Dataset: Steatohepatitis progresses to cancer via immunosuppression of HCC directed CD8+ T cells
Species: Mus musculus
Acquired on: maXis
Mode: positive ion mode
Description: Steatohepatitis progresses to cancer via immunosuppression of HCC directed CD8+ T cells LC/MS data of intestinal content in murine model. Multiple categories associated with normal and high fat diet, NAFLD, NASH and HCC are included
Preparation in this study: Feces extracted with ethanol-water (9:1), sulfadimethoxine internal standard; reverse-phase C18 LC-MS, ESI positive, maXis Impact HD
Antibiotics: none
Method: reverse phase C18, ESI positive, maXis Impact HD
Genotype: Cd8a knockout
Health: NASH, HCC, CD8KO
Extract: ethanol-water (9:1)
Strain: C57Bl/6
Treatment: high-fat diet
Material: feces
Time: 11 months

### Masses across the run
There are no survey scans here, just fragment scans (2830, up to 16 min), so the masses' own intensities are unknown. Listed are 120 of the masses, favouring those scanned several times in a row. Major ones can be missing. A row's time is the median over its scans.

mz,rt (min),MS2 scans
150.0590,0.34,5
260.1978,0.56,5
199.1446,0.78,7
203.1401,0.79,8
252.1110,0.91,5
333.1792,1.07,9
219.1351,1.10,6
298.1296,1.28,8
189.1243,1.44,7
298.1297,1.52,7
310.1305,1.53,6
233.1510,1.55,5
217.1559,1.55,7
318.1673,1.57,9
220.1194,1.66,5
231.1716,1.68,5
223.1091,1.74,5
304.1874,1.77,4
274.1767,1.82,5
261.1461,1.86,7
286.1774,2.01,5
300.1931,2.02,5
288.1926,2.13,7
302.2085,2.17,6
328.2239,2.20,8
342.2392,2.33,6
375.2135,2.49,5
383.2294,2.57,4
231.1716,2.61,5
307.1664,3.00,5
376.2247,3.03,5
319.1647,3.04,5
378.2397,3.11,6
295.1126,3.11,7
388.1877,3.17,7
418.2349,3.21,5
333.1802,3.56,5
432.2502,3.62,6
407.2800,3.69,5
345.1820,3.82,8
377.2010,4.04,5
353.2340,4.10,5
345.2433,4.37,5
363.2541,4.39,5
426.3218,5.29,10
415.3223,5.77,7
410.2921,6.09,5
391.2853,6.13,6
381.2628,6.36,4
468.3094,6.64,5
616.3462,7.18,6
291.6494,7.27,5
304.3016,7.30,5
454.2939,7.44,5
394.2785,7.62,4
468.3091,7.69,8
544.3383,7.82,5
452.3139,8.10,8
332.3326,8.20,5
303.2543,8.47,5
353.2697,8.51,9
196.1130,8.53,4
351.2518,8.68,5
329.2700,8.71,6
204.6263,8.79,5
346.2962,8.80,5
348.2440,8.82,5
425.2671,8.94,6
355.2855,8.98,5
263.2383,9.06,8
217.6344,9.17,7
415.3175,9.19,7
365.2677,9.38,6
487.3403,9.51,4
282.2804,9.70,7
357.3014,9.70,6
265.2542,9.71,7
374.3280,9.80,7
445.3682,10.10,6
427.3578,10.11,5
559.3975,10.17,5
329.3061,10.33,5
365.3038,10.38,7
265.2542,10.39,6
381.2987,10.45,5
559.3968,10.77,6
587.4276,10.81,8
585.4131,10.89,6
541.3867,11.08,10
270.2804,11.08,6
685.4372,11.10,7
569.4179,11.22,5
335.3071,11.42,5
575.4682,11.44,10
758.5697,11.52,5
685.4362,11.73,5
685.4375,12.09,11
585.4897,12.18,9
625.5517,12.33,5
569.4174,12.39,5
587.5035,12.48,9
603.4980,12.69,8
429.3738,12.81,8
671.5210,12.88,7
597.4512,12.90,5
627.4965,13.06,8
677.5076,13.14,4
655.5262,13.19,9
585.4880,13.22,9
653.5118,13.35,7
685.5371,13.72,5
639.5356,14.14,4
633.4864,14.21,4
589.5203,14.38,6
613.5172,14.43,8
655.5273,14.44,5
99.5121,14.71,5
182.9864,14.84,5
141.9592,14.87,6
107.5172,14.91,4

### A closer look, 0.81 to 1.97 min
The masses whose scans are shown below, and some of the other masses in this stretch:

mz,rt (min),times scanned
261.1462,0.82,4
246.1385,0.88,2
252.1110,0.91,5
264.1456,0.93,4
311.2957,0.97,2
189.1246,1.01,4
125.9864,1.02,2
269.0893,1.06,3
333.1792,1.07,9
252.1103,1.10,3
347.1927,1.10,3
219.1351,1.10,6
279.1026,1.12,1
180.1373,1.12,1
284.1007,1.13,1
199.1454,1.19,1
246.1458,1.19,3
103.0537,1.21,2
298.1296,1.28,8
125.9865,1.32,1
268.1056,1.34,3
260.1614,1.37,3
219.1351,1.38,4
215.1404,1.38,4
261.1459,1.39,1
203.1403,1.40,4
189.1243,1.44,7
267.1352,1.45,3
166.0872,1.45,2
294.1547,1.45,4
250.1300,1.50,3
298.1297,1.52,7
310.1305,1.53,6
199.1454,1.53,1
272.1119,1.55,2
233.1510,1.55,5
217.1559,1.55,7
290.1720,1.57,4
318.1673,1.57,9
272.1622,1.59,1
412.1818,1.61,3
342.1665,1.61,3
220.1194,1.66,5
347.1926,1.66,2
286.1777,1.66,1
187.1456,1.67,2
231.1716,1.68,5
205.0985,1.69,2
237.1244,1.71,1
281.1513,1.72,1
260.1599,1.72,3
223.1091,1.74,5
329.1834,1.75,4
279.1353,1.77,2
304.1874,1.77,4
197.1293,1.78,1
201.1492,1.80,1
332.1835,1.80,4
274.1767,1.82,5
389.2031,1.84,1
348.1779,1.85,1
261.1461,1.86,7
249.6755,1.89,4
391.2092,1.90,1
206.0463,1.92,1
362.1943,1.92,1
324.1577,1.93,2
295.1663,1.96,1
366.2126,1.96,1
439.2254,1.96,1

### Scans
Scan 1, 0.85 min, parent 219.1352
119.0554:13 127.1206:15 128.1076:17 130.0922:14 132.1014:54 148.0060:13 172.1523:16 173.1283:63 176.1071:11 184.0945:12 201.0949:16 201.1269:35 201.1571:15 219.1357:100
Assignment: Likely formula C9H18N2O4 ([M+H]+, ion C9H19N2O4+).

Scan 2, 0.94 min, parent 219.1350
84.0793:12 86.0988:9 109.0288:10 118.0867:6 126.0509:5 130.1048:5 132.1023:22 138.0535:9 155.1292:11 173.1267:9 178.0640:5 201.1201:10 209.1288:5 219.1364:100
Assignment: Likely formula C9H18N2O4 ([M+H]+, ion C9H19N2O4+).

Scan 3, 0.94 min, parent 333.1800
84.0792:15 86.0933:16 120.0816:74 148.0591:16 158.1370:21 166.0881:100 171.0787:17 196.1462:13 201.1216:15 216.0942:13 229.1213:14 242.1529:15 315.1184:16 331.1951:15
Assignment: Ion formula probably C18H25N2O4+. A better scan would help confirm this.
Assigned peaks:
- 120.0816: C8H10N+
- 166.0881: C9H12NO2+
- 216.0942: C17H12+•
- 229.1213: C15H17O2+
- 242.1529: C16H20NO+

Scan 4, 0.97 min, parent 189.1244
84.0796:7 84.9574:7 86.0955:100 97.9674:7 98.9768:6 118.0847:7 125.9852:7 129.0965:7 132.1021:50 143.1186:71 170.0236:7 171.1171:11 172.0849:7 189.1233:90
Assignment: Likely formula C8H16N2O3 ([M+H]+, ion C8H17N2O3+). Likely class: Carboxylic acids and derivatives. A better scan would help confirm this.
Assigned peaks:
- 86.0955: C5H12N+
- 132.1021: C6H14NO2+
- 143.1186: C7H15N2O+
- 189.1233: C8H17N2O3+ precursor

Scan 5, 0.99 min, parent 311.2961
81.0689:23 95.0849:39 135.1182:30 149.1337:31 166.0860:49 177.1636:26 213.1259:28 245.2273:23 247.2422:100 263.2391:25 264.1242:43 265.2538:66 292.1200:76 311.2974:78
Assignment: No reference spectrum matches. No confident formula. Losses from the precursor: C2H6O to 265.2538.

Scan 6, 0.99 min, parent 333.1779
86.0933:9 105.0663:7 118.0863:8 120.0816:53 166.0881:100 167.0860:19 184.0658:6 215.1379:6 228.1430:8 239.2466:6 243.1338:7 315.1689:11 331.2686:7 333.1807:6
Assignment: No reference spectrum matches. No confident formula. Losses from the precursor: H2O to 315.1689. Small ions: 120.0816 C8H10N+, 118.0863 C5H12NO2+.

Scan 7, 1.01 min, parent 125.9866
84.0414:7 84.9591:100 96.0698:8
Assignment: Ion formula probably C3H6Cl2N+. A better scan would help confirm this.

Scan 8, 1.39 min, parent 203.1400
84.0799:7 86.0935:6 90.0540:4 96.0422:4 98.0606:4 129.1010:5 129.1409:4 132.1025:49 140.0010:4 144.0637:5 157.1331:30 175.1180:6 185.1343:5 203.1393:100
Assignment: Likely formula C9H18N2O3 ([M+H]+, ion C9H19N2O3+). Likely class: Carboxylic acids and derivatives.
Assigned peaks:
- 84.0799: C5H10N+
- 90.0540: C3H8NO2+
- 98.0606: C5H8NO+
- 132.1025: C6H14NO2+
- 157.1331: C8H17N2O+
- 203.1393: C9H19N2O3+ precursor
Candidates for C9H18N2O3 [M+H]+, with the chance of each:
- Ala-Ile, CCC(C)C(NC(=O)C(C)N)C(=O)O, p=0.19
- Ala-Leu, CC(C)CC(NC(=O)C(C)N)C(=O)O, p=0.16
- other, p=0.65

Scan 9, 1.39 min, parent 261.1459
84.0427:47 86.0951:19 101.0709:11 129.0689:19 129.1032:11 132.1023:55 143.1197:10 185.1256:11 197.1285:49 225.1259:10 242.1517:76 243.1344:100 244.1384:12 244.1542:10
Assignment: Likely formula C11H20N2O5 ([M+H]+, ion C11H21N2O5+). A better scan would help confirm this.
Assigned peaks:
- 101.0709: C4H9N2O+
- 129.1032: C6H13N2O+
- 132.1023: C6H14NO2+
- 197.1285: C10H17N2O2+
- 225.1259: C11H17N2O3+
- 243.1344: C11H19N2O4+
Candidates for C11H20N2O5 [M+H]+, with the chance of each:
- gamma-Glutamylleucine, CC(C)CC(NC(=O)CCC(N)C(=O)O)C(=O)O, p=0.33
- 2-[[(4S)-4-amino-4-carboxybutanoyl]amino]hexanoic acid, CCCCC(NC(=O)CCC(N)C(=O)O)C(=O)O, p=0.05
- other, p=0.62

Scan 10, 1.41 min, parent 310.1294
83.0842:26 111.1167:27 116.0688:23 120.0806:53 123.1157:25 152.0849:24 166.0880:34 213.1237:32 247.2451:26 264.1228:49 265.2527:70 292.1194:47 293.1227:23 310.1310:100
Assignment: Ion formula probably C15H20NO6+.

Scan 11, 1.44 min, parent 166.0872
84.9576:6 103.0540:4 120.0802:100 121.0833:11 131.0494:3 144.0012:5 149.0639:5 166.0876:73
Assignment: Likely Phenylalanine, NC(Cc1ccccc1)C(=O)O (C9H11NO2, [M+H]+). A better scan would help confirm this.
Assigned peaks:
- 103.0540: C8H7+
- 120.0802: C8H10N+ phenylalanine immonium
- 166.0876: C9H12NO2+ precursor
Candidates for C9H11NO2 [M+H]+, with the chance of each:
- Phenylalanine, NC(Cc1ccccc1)C(=O)O, p=0.75
- other, p=0.25

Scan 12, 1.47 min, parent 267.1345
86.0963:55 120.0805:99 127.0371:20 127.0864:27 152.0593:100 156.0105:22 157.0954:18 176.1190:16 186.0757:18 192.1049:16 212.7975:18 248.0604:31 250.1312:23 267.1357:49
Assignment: Ion formula probably C13H19N2O4+. A better scan would help confirm this.

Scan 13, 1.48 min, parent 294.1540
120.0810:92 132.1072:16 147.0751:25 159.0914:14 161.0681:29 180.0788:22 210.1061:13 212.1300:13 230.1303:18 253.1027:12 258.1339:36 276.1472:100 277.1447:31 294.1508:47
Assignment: Ion formula probably C12H24NO7+. A better scan would help confirm this.
Assigned peaks:
- 120.0810: C8H10N+
- 180.0788: C10H12O3+•
- 212.1300: C11H18NO3+
- 258.1339: C12H20NO5+
- 276.1472: C12H22NO6+

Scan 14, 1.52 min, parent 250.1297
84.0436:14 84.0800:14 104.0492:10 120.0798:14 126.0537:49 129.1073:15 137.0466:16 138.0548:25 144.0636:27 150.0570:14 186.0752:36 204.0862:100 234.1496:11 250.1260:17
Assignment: Tentatively CCOC1OC(CO)C(O)C(O)C1NC(C)=O (C10H19NO6, [M+H]+). Likely class: Organooxygen compounds.
Assigned peaks:
- 84.0436: C4H6NO+
- 84.0800: C5H10N+
- 104.0492: C7H6N+
- 137.0466: C7H7NO2+•
- 138.0548: C7H8NO2+
- 204.0862: C8H14NO5+
Candidates for C10H19NO6 [M+H]+, with the chance of each:
- CCOC1OC(CO)C(O)C(O)C1NC(C)=O, p=0.56
- other, p=0.44

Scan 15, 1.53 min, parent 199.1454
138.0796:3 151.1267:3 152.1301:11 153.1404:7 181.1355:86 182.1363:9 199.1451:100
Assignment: Ion formula probably C10H19N2O2+.
Assigned peaks:
- 181.1355: C10H17N2O+
- 199.1451: C10H19N2O2+ precursor

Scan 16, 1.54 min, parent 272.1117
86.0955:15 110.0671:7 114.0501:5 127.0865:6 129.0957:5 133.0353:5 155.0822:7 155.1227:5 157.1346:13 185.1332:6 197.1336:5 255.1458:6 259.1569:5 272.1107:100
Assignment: Appears at about the same time as scan 14, and together they fit one molecule, C10H19NO6, as [M+H]+ there and [M+Na]+ here. That would make the ion C10H19NNaO6+.

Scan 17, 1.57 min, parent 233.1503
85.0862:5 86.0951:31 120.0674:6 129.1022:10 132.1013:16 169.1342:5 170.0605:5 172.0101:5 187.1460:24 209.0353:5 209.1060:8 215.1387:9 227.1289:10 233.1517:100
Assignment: Likely formula C10H20N2O4 ([M+H]+, ion C10H21N2O4+).

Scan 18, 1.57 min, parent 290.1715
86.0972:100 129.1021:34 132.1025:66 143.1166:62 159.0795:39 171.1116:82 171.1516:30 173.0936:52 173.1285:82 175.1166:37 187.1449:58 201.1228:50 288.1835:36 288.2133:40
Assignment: Likely formula C12H23N3O5 ([M+H]+, ion C12H24N3O5+).

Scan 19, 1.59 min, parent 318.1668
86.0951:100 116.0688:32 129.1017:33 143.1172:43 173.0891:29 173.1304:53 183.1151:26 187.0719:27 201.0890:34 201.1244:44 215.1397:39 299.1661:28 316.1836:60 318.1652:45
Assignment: Ion formula probably C13H24N3O6+.
Assigned peaks:
- 129.1017: C6H13N2O+
- 143.1172: C7H15N2O+
- 187.0719: C7H11N2O4+
- 201.0890: C8H13N2O4+
- 201.1244: C9H17N2O3+
- 215.1397: C10H19N2O3+
- 318.1652: C13H24N3O6+ precursor
Candidates for C13H23N3O6 [M+H]+, with the chance of each:
- Leu-Asp-Ala, CC(C)CC(N)C(=O)NC(CC(=O)O)C(=O)NC(C)C(=O)O, p=0.14
- Leu-Gly-Glu, CC(C)CC(N)C(=O)NCC(=O)NC(CCC(=O)O)C(=O)O, p=0.09
- other, p=0.77

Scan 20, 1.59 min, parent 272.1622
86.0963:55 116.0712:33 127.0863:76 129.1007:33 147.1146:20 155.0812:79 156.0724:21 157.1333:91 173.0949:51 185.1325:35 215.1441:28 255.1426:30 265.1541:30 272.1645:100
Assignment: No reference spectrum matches. No confident formula. Small ions: 116.0712 C5H10NO2+, 86.0963 C5H12N+.

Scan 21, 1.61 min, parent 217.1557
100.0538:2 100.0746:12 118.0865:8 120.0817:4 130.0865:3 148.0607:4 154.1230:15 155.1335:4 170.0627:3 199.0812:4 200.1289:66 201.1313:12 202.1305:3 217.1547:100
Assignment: Likely formula C10H20N2O3 ([M+H]+, ion C10H21N2O3+). A better scan would help confirm this.
Assigned peaks:
- 118.0865: C5H12NO2+
- 120.0817: C8H10N+
- 154.1230: C9H16NO+
- 200.1289: C10H18NO3+
- 217.1547: C10H21N2O3+ precursor
Candidates for C10H20N2O3 [M+H]+, with the chance of each:
- 2-(5-aminopentanoylamino)-3-methylbutanoic acid, CC(C)C(NC(=O)CCCCN)C(=O)O, p=0.15
- other, p=0.85

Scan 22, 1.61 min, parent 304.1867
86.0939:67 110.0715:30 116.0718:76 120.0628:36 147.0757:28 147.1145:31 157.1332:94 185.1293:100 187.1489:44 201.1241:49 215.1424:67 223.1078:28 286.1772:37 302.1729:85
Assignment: Ion formula probably C13H26N3O5+.
Assigned peaks:
- 110.0715: C5H8N3+
- 116.0718: C5H10NO2+
- 147.0757: C5H11N2O3+
- 157.1332: C8H17N2O+
- 185.1293: C9H17N2O2+
- 201.1241: C9H17N2O3+
- 215.1424: C13H17N3+•
- 223.1078: C11H15N2O3+
- 286.1772: C13H24N3O4+
Candidates for C13H25N3O5 [M+H]+, with the chance of each:
- Ala-Leu-Thr, CC(C)CC(NC(=O)C(C)N)C(=O)NC(C(=O)O)C(C)O, p=0.11
- Ala-Ile-Thr, CCC(C)C(NC(=O)C(C)N)C(=O)NC(C(=O)O)C(C)O, p=0.04
- other, p=0.85

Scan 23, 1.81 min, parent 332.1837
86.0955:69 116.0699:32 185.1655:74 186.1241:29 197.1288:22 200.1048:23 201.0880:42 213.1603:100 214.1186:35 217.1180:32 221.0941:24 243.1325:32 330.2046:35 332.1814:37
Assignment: Likely formula C14H25N3O6 ([M+H]+, ion C14H26N3O6+).
Assigned peaks:
- 86.0955: C5H12N+
- 116.0699: C5H10NO2+
- 185.1655: C10H21N2O+
- 186.1241: C8H16N3O2+
- 197.1288: C10H17N2O2+
- 201.0880: C8H13N2O4+
- 213.1603: C11H21N2O2+
- 214.1186: C9H16N3O3+
- 217.1180: C9H17N2O4+
- 221.0941: C11H13N2O3+
- 332.1814: C14H26N3O6+ precursor

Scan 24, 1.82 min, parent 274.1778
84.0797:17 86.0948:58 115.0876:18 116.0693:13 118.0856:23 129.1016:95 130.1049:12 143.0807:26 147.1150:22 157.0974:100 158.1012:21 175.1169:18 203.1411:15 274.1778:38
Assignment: Likely formula C12H23N3O4 ([M+H]+, ion C12H24N3O4+). A better scan would help confirm this.
Assigned peaks:
- 115.0876: C5H11N2O+
- 118.0856: C5H12NO2+
- 129.1016: C6H13N2O+
- 157.0974: C7H13N2O2+
- 203.1411: C9H19N2O3+
- 274.1778: C12H24N3O4+ precursor
Candidates for C12H23N3O4 [M+H]+, with the chance of each:
- Ala-Ala-Leu, CC(C)CC(NC(=O)C(C)NC(=O)C(C)N)C(=O)O, p=0.31
- Ala-Ala-Ile, CCC(C)C(NC(=O)C(C)NC(=O)C(C)N)C(=O)O, p=0.06
- other, p=0.63

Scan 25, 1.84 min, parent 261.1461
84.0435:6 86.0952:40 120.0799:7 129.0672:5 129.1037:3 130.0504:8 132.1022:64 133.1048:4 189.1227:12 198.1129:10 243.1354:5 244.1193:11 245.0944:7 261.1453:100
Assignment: [M+H]+ of C11H20N2O5; probably gamma-Glutamylleucine, CC(C)CC(NC(=O)CCC(N)C(=O)O)C(=O)O or a near isomer. Likely class: Carboxylic acids and derivatives.
Assigned peaks:
- 84.0435: C4H6NO+
- 129.0672: C5H9N2O2+
- 129.1037: C6H13N2O+
- 130.0504: C5H8NO3+
- 132.1022: C6H14NO2+
- 189.1227: C8H17N2O3+
- 198.1129: C10H16NO3+
- 243.1354: C11H19N2O4+
- 244.1193: C11H18NO5+
- 261.1453: C11H21N2O5+ precursor
Candidates for C11H20N2O5 [M+H]+, with the chance of each:
- gamma-Glutamylleucine, CC(C)CC(NC(=O)CCC(N)C(=O)O)C(=O)O, p=0.17
- gamma-Glu-Ile, CCC(C)C(NC(=O)CCC(N)C(=O)O)C(=O)O, p=0.17
- other, p=0.66

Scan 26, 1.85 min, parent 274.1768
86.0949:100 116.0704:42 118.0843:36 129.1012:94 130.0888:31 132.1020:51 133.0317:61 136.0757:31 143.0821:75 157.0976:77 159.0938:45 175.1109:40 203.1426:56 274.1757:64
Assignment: Ion formula C12H24N3O4+; adduct and structure open. A better scan would help confirm this.

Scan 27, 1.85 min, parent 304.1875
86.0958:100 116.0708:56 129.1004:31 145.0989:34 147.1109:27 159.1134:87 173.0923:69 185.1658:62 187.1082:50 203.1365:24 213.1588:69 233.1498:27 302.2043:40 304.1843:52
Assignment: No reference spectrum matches. Candidate ion formulas, none certain: C13H26N3O5+ 0.13. Small ions: 116.0708 C5H10NO2+, 86.0958 C5H12N+.

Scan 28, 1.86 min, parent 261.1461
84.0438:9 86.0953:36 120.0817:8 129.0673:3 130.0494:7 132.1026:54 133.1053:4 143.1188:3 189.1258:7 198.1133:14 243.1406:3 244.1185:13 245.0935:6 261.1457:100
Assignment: [M+H]+ of C11H20N2O5; a weak lead is gamma-Glutamylleucine, CC(C)CC(NC(=O)CCC(N)C(=O)O)C(=O)O or something close to it. Likely class: Carboxylic acids and derivatives.
Assigned peaks:
- 84.0438: C4H6NO+
- 120.0817: C8H10N+
- 129.0673: C5H9N2O2+
- 130.0494: C5H8NO3+
- 132.1026: C6H14NO2+
- 143.1188: C7H15N2O+
- 198.1133: C10H16NO3+
- 244.1185: C11H18NO5+
- 261.1457: C11H21N2O5+ precursor

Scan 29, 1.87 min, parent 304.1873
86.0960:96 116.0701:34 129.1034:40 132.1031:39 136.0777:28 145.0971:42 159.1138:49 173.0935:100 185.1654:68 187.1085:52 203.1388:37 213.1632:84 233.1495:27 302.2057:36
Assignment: Likely formula C13H25N3O5 ([M+H]+, ion C13H26N3O5+).
Assigned peaks:
- 86.0960: C5H12N+
- 116.0701: C5H10NO2+
- 129.1034: C6H13N2O+
- 132.1031: C6H14NO2+
- 145.0971: C6H13N2O2+
- 159.1138: C7H15N2O2+
- 173.0935: C7H13N2O3+
- 185.1654: C10H21N2O+
- 187.1085: C8H15N2O3+
- 203.1388: C9H19N2O3+
- 233.1495: C10H21N2O4+

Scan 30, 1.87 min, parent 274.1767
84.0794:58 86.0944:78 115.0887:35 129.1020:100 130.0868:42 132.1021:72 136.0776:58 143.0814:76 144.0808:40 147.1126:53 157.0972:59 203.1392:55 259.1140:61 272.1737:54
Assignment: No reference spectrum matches. No confident formula. Small ions: 147.1126 C6H15N2O2+.

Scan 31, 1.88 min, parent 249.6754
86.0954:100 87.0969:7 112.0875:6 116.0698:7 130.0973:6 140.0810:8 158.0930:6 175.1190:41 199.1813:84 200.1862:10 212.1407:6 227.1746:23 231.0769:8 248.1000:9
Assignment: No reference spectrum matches. No confident formula.

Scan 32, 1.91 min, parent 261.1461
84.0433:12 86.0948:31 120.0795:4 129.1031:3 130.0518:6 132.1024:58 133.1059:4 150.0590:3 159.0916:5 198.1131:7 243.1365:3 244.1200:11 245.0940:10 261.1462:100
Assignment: [M+H]+ of C11H20N2O5; a weak lead is gamma-Glutamylleucine, CC(C)CC(NC(=O)CCC(N)C(=O)O)C(=O)O or something close to it. Likely class: Carboxylic acids and derivatives.
Assigned peaks:
- 129.1031: C6H13N2O+
- 130.0518: C8H6N2+•
- 132.1024: C6H14NO2+
- 159.0916: C10H11N2+
- 198.1131: C10H16NO3+
- 243.1365: C11H19N2O4+
- 244.1200: C11H18NO5+
- 261.1462: C11H21N2O5+ precursor

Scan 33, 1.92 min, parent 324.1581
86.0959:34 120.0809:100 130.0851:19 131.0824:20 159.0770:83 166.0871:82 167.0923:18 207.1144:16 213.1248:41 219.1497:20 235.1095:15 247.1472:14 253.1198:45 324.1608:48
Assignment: [M+H]+ of C15H21N3O5; probably Ala-Ser-Phe, CC(N)C(=O)NC(CO)C(=O)NC(Cc1ccccc1)C(=O)O or a near isomer.
Assigned peaks:
- 86.0959: C5H12N+
- 120.0809: C8H10N+
- 131.0824: C5H11N2O2+
- 159.0770: C6H11N2O3+
- 166.0871: C9H12NO2+
- 207.1144: C11H15N2O2+
- 213.1248: C10H17N2O3+
- 219.1497: C13H19N2O+
- 235.1095: C12H15N2O3+
- 253.1198: C12H17N2O4+

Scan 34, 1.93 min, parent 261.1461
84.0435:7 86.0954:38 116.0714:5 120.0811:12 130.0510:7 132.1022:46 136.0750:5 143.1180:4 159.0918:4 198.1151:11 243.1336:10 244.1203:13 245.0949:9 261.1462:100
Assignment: [M+H]+ of C11H20N2O5; a weak lead is gamma-Glutamylleucine, CC(C)CC(NC(=O)CCC(N)C(=O)O)C(=O)O or something close to it. Likely class: Carboxylic acids and derivatives.
Assigned peaks:
- 84.0435: C4H6NO+
- 116.0714: C5H10NO2+
- 120.0811: C8H10N+
- 130.0510: C5H8NO3+
- 132.1022: C6H14NO2+
- 136.0750: C8H10NO+
- 143.1180: C7H15N2O+
- 159.0918: C10H11N2+
- 243.1336: C11H19N2O4+
- 244.1203: C11H18NO5+
- 261.1462: C11H21N2O5+ precursor

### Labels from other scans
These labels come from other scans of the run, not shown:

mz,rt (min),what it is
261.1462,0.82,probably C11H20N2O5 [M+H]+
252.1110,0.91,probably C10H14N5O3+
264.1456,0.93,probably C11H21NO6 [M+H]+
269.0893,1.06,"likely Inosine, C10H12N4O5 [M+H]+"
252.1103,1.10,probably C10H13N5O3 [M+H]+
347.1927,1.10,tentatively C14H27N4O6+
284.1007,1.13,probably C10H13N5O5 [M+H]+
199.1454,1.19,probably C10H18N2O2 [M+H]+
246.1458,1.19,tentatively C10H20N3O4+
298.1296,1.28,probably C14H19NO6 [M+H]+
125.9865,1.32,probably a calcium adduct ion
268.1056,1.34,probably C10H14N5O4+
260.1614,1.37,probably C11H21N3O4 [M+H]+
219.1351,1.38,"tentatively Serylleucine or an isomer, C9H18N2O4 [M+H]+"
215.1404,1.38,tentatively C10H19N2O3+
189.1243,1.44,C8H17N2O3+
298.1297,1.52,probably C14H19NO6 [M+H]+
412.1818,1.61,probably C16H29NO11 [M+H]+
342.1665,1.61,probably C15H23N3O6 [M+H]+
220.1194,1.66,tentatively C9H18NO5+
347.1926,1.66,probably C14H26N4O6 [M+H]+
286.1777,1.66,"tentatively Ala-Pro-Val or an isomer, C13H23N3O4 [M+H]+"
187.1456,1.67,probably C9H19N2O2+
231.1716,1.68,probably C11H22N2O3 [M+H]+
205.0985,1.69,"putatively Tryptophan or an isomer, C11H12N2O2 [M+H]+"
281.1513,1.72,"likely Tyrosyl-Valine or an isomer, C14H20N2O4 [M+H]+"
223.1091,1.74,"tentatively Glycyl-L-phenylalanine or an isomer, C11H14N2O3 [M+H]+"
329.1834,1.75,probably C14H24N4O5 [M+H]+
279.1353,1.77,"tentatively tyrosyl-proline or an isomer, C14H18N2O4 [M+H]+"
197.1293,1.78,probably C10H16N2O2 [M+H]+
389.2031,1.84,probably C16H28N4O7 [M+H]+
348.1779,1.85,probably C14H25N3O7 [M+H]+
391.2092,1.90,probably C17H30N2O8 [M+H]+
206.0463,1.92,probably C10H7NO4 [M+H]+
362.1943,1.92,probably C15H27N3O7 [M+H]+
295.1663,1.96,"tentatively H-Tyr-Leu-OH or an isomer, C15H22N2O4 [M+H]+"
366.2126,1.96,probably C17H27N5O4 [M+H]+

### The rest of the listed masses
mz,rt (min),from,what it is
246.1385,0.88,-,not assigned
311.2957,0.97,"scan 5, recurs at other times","not assigned (perhaps background, or a peak's tail)"
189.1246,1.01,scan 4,probably C8H16N2O3 [M+H]+
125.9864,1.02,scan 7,tentatively C3H6Cl2N+
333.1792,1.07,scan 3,tentatively C18H25N2O4+
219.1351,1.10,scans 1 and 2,probably C9H18N2O4 [M+H]+
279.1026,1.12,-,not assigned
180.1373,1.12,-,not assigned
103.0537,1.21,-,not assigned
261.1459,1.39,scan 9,probably C11H20N2O5 [M+H]+
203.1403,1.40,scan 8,probably C9H18N2O3 [M+H]+
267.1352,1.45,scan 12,tentatively C13H19N2O4+
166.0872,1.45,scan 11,"likely Phenylalanine, C9H11NO2 [M+H]+"
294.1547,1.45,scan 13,tentatively C12H24NO7+
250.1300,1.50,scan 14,"tentatively CCOC1OC(CO)C(O)C(O)C1NC(C)=O, C10H19NO6 [M+H]+"
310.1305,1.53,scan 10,tentatively C15H20NO6+
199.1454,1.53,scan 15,tentatively C10H19N2O2+
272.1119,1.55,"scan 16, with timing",probably [M+Na]+ of the molecule that gives 250.1300 (tentatively CCOC1OC(CO)C(O)C(O)C1NC(C)=O)
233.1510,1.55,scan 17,probably C10H20N2O4 [M+H]+
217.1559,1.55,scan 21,probably C10H20N2O3 [M+H]+
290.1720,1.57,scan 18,probably C12H23N3O5 [M+H]+
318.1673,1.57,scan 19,tentatively C13H24N3O6+
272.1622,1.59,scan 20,not assigned
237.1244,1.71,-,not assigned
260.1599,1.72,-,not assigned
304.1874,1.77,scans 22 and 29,probably C13H25N3O5 [M+H]+
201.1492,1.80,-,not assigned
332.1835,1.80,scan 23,probably C14H25N3O6 [M+H]+
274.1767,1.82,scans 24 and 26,probably C12H23N3O4 [M+H]+
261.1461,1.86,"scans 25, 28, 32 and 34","likely gamma-Glutamylleucine or an isomer, C11H20N2O5 [M+H]+"
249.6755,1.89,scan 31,not assigned
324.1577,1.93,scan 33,"likely Ala-Ser-Phe or an isomer, C15H21N3O5 [M+H]+"
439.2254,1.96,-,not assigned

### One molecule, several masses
- At 1.50 min, 2 masses probably come from one molecule, tentatively CCOC1OC(CO)C(O)C(O)C1NC(C)=O (C10H19NO6): 250.1300 [M+H]+ and 272.1119 [M+Na]+.